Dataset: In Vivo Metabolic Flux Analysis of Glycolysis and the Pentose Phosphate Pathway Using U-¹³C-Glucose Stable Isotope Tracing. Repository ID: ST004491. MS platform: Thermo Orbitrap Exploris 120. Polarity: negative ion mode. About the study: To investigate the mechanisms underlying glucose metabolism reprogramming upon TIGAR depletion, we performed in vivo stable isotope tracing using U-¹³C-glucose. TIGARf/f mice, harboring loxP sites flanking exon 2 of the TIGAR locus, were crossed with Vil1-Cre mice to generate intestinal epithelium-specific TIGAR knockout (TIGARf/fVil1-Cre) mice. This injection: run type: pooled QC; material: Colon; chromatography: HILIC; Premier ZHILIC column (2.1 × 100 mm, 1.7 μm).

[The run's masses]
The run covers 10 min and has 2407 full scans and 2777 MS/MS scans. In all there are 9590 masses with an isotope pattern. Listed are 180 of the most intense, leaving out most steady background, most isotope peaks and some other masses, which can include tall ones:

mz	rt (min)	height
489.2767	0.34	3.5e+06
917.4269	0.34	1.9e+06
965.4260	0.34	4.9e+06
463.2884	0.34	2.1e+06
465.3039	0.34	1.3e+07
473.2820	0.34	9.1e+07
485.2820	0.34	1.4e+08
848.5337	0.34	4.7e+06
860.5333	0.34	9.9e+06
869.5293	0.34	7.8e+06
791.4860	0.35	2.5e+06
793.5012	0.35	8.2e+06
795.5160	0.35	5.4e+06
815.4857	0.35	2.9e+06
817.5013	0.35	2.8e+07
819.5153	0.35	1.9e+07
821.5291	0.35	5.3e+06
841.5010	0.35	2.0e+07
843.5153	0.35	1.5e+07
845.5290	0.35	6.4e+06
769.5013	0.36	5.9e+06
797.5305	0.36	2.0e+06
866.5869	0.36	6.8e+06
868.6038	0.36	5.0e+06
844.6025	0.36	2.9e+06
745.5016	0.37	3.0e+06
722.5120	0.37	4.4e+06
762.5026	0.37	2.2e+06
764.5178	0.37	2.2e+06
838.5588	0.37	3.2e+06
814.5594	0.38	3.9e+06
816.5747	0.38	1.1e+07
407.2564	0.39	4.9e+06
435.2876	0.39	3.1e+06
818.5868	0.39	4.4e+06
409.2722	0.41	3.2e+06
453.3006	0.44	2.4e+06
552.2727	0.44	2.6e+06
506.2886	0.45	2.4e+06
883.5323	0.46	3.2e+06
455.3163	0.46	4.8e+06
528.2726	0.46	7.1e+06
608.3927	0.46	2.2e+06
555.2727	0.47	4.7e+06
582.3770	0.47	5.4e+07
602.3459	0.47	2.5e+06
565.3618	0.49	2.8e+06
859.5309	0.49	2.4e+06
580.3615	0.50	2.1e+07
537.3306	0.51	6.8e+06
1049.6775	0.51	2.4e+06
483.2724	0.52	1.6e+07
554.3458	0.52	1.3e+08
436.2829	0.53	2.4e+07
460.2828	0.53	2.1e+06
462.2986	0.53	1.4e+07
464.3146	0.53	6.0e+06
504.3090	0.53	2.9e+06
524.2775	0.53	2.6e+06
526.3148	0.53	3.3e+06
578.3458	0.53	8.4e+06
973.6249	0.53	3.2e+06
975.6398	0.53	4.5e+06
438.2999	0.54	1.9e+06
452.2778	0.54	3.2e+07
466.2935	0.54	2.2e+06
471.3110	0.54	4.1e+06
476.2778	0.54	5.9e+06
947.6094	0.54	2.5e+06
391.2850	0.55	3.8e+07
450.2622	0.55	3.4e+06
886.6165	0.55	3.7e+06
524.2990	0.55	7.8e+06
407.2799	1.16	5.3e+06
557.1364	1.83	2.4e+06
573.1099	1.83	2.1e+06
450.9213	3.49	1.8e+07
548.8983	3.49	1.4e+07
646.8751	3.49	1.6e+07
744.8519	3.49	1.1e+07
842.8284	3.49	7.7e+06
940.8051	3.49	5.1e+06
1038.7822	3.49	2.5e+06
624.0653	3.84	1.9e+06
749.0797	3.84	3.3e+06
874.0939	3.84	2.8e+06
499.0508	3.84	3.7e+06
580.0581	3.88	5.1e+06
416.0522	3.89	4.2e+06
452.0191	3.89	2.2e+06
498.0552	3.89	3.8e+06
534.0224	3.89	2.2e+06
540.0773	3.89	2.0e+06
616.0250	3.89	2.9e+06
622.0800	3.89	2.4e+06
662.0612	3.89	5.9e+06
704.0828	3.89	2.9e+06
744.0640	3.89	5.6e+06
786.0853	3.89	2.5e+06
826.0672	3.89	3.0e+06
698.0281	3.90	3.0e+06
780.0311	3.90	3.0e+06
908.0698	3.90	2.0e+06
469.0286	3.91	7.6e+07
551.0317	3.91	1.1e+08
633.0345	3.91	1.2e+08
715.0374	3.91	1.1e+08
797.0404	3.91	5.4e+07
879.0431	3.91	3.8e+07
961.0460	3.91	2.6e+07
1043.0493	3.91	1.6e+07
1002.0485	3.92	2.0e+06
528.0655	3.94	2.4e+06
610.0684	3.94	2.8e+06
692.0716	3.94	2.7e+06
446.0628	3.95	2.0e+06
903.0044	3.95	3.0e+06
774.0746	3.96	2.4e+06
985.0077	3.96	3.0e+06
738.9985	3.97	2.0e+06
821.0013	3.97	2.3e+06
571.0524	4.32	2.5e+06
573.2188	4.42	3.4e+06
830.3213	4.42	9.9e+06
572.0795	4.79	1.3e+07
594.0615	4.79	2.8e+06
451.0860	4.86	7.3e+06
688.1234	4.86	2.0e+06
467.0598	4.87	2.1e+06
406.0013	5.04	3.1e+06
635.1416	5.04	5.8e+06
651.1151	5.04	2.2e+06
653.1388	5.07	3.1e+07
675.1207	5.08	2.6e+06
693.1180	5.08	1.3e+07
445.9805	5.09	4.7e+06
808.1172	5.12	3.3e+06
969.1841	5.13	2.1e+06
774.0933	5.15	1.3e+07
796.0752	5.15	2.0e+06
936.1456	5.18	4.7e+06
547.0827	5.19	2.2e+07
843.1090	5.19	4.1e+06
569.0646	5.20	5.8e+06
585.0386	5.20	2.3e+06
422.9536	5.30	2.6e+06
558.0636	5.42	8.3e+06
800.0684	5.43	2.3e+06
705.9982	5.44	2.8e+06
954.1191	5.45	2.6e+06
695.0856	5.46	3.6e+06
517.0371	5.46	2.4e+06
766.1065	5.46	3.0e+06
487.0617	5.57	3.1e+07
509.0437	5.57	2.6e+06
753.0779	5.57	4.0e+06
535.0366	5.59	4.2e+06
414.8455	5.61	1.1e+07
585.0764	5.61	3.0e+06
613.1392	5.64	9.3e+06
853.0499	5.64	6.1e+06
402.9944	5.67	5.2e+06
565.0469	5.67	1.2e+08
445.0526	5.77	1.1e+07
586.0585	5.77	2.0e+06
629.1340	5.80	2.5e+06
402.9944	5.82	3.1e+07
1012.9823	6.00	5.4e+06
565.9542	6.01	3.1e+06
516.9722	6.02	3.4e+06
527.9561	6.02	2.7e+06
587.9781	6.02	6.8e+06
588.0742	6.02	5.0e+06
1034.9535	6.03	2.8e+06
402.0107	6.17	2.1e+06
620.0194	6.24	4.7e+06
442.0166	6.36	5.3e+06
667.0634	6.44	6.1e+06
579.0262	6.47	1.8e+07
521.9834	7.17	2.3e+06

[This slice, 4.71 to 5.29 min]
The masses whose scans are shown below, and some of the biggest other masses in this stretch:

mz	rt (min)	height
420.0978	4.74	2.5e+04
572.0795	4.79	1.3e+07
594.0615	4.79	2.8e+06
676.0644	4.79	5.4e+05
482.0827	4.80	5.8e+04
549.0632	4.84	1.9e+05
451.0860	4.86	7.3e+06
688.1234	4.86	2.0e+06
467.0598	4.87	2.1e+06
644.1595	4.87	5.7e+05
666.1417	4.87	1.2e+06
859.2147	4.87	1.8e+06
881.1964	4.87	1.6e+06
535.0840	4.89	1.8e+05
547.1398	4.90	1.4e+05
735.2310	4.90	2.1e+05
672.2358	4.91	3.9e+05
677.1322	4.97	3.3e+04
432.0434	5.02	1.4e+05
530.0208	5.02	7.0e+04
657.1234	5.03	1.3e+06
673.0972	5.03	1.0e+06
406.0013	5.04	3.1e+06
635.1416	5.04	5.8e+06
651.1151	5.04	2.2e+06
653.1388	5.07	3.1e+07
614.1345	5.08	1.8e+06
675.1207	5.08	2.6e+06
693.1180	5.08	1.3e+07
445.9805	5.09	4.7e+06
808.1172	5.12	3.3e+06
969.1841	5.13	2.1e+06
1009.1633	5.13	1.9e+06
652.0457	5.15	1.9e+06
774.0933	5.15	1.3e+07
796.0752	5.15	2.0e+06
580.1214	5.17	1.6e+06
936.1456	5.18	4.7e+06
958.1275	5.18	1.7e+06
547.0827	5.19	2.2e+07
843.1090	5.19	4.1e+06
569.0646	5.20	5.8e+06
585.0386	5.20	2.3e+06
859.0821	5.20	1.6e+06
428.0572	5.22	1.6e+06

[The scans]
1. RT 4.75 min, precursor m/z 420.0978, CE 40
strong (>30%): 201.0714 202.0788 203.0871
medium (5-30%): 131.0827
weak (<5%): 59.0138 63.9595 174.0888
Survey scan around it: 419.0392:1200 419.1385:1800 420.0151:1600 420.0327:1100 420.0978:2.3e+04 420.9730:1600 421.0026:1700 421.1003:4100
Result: No annotation.

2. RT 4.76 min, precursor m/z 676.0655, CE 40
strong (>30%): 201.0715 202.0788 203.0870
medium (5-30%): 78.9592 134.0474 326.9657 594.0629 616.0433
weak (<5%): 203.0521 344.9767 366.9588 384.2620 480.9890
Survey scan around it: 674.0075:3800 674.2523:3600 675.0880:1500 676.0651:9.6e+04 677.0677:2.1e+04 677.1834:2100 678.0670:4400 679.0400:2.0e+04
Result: No annotation.

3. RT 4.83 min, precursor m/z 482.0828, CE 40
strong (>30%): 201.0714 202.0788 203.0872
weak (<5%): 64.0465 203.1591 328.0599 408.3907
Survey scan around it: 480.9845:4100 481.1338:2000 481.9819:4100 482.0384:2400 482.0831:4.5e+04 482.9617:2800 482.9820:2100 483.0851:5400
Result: Formula candidates: C29H15F3NOS-, score 0.21.

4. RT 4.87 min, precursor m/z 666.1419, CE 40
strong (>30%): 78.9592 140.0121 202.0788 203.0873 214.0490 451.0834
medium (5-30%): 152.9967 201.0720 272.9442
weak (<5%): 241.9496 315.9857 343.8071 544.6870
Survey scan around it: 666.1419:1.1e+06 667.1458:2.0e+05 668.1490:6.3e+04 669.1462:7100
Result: C19H34N5O17P2- fits the precursor's mass; [M-H]- of C19H35N5O17P2. Structure not assigned.
Peak formulas, by exact mass: 78.9592: O3P-; 140.0121: C2H7NO4P-; 451.0834: C15H19N2O14-

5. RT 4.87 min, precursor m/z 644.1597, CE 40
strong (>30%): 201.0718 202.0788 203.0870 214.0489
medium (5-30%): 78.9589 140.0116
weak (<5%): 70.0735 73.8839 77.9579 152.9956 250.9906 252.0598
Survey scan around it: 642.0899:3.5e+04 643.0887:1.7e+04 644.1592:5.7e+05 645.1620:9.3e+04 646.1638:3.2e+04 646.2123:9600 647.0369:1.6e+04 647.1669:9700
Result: Formula candidates: C23H35NO18P-, score 0.48.

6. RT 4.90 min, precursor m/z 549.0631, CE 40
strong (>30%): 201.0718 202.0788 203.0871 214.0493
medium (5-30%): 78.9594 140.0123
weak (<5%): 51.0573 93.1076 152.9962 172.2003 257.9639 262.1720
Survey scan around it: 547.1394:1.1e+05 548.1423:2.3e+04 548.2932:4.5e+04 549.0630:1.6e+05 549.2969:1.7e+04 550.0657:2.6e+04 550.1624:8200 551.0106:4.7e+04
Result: Level 4: C14H24N4O15P2 | [M-H]-.
Peak formulas, by exact mass: 78.9594: O3P-; 140.0123: C2H7NO4P-; 214.0493: C5H13NO6P-

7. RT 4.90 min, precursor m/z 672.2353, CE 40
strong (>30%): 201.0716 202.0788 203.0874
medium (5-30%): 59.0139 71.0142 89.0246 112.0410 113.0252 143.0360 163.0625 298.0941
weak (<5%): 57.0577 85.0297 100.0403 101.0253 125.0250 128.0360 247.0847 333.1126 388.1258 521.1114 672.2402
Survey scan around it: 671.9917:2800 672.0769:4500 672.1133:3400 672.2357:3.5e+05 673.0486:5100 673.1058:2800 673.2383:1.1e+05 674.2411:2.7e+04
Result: No confident match or formula.

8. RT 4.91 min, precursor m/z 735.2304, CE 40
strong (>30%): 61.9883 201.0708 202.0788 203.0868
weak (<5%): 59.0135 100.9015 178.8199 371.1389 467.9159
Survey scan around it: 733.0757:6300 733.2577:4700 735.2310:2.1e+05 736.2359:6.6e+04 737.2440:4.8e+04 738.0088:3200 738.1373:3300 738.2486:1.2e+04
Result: Formula candidates: C26H43N2O22-, score 0.52.

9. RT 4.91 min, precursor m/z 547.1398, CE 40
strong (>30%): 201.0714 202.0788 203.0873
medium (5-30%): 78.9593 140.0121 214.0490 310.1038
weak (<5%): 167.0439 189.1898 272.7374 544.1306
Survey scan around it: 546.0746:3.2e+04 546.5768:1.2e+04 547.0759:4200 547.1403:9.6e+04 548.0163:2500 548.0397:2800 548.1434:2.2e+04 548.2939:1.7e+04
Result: Formula candidates: C25H29N2O8P2-, score 0.09.

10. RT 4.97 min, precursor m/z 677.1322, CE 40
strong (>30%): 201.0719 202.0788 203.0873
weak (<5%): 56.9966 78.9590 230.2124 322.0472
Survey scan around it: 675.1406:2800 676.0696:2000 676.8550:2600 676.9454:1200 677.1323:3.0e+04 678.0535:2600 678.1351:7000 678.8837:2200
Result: The ion is best explained as C23H29ClF3N4O14-.

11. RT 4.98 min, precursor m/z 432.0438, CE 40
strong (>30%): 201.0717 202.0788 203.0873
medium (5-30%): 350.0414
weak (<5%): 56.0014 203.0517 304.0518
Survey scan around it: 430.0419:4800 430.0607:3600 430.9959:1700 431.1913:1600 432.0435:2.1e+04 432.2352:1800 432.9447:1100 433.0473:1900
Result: Likely copper adduct ion: CuC12H21N2O11-.

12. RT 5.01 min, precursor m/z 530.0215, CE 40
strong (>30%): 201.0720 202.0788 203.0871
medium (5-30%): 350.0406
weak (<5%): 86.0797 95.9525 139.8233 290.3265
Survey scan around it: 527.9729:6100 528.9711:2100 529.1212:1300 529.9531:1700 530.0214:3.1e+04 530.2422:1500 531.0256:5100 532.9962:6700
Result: Formula C14H19N3O15P2 ([M-H]-), rings plus double bonds: 8. No structure assigned.

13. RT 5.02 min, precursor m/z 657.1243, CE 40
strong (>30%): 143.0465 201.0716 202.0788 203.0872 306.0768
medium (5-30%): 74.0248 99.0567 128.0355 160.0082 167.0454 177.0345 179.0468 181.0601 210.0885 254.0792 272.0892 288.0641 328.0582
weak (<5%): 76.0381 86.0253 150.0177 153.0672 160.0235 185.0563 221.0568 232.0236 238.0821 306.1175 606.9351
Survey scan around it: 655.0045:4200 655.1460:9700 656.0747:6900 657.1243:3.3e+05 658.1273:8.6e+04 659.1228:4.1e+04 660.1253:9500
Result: No annotation.

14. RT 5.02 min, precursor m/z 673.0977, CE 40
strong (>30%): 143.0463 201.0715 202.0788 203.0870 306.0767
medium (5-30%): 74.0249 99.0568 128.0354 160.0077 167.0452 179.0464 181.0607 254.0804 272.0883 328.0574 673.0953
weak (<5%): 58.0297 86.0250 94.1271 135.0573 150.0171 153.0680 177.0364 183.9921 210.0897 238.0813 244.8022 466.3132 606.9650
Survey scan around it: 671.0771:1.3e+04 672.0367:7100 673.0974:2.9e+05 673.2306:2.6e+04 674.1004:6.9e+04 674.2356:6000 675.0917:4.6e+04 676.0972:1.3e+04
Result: No annotation.

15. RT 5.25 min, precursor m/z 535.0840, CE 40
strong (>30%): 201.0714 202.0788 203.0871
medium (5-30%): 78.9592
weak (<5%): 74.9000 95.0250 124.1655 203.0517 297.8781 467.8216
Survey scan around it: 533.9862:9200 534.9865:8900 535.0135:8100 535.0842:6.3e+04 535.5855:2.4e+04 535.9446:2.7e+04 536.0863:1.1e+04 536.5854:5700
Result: Ion C14H25N4O14P2-; neutral C14H26N4O14P2, RDBE 5; structure open.
Peak formulas, by exact mass: 78.9592: O3P-

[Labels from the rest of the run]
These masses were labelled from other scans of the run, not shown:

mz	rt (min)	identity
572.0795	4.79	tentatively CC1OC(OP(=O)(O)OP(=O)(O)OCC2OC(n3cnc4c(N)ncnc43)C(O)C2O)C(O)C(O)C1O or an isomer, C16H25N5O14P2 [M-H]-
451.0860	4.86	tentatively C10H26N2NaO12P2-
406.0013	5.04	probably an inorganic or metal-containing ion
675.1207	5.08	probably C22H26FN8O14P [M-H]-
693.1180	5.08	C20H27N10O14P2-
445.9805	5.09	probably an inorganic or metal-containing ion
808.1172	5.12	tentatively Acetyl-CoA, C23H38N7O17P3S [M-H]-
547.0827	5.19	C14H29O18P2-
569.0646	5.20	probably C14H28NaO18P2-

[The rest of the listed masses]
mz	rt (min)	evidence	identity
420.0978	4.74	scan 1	not assigned
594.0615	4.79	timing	probably [M+Na-2H]- of the molecule that gives 572.0795 (C16H25N5O14P2)
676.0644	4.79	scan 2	not assigned
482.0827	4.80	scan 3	not assigned
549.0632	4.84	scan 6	probably C14H24N4O15P2 [M-H]-
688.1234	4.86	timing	probably [M+Na-2H]- of the molecule that gives 666.1417 (C19H35N5O17P2)
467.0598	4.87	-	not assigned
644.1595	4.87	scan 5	not assigned
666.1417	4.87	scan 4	probably C19H35N5O17P2 [M-H]-
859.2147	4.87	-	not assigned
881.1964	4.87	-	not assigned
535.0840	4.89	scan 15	C14H25N4O14P2-
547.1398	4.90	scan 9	not assigned
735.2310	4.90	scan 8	not assigned
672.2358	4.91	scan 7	not assigned
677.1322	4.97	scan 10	C23H29ClF3N4O14-
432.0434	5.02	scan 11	probably a copper adduct ion
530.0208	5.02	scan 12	probably C14H19N3O15P2 [M-H]-
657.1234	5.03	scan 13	not assigned
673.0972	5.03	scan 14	not assigned
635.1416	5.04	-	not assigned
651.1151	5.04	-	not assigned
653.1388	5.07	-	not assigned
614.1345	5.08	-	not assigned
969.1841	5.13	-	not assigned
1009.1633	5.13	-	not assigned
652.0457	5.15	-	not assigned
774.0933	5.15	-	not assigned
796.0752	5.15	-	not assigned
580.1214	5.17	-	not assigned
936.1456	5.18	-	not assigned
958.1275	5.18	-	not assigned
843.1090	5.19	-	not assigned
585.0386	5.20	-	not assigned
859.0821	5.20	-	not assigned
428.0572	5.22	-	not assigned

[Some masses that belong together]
- At 4.79 min, 2 masses probably come from one molecule, tentatively CC1OC(OP(=O)(O)OP(=O)(O)OCC2OC(n3cnc4c(N)ncnc43)C(O)C2O)C(O)C(O)C1O or an isomer (C16H25N5O14P2): 572.0795 [M-H]- and 594.0615 [M+Na-2H]-.
- At 4.87 min, 2 masses probably come from one molecule, C19H35N5O17P2: 666.1417 [M-H]- and 688.1234 [M+Na-2H]-.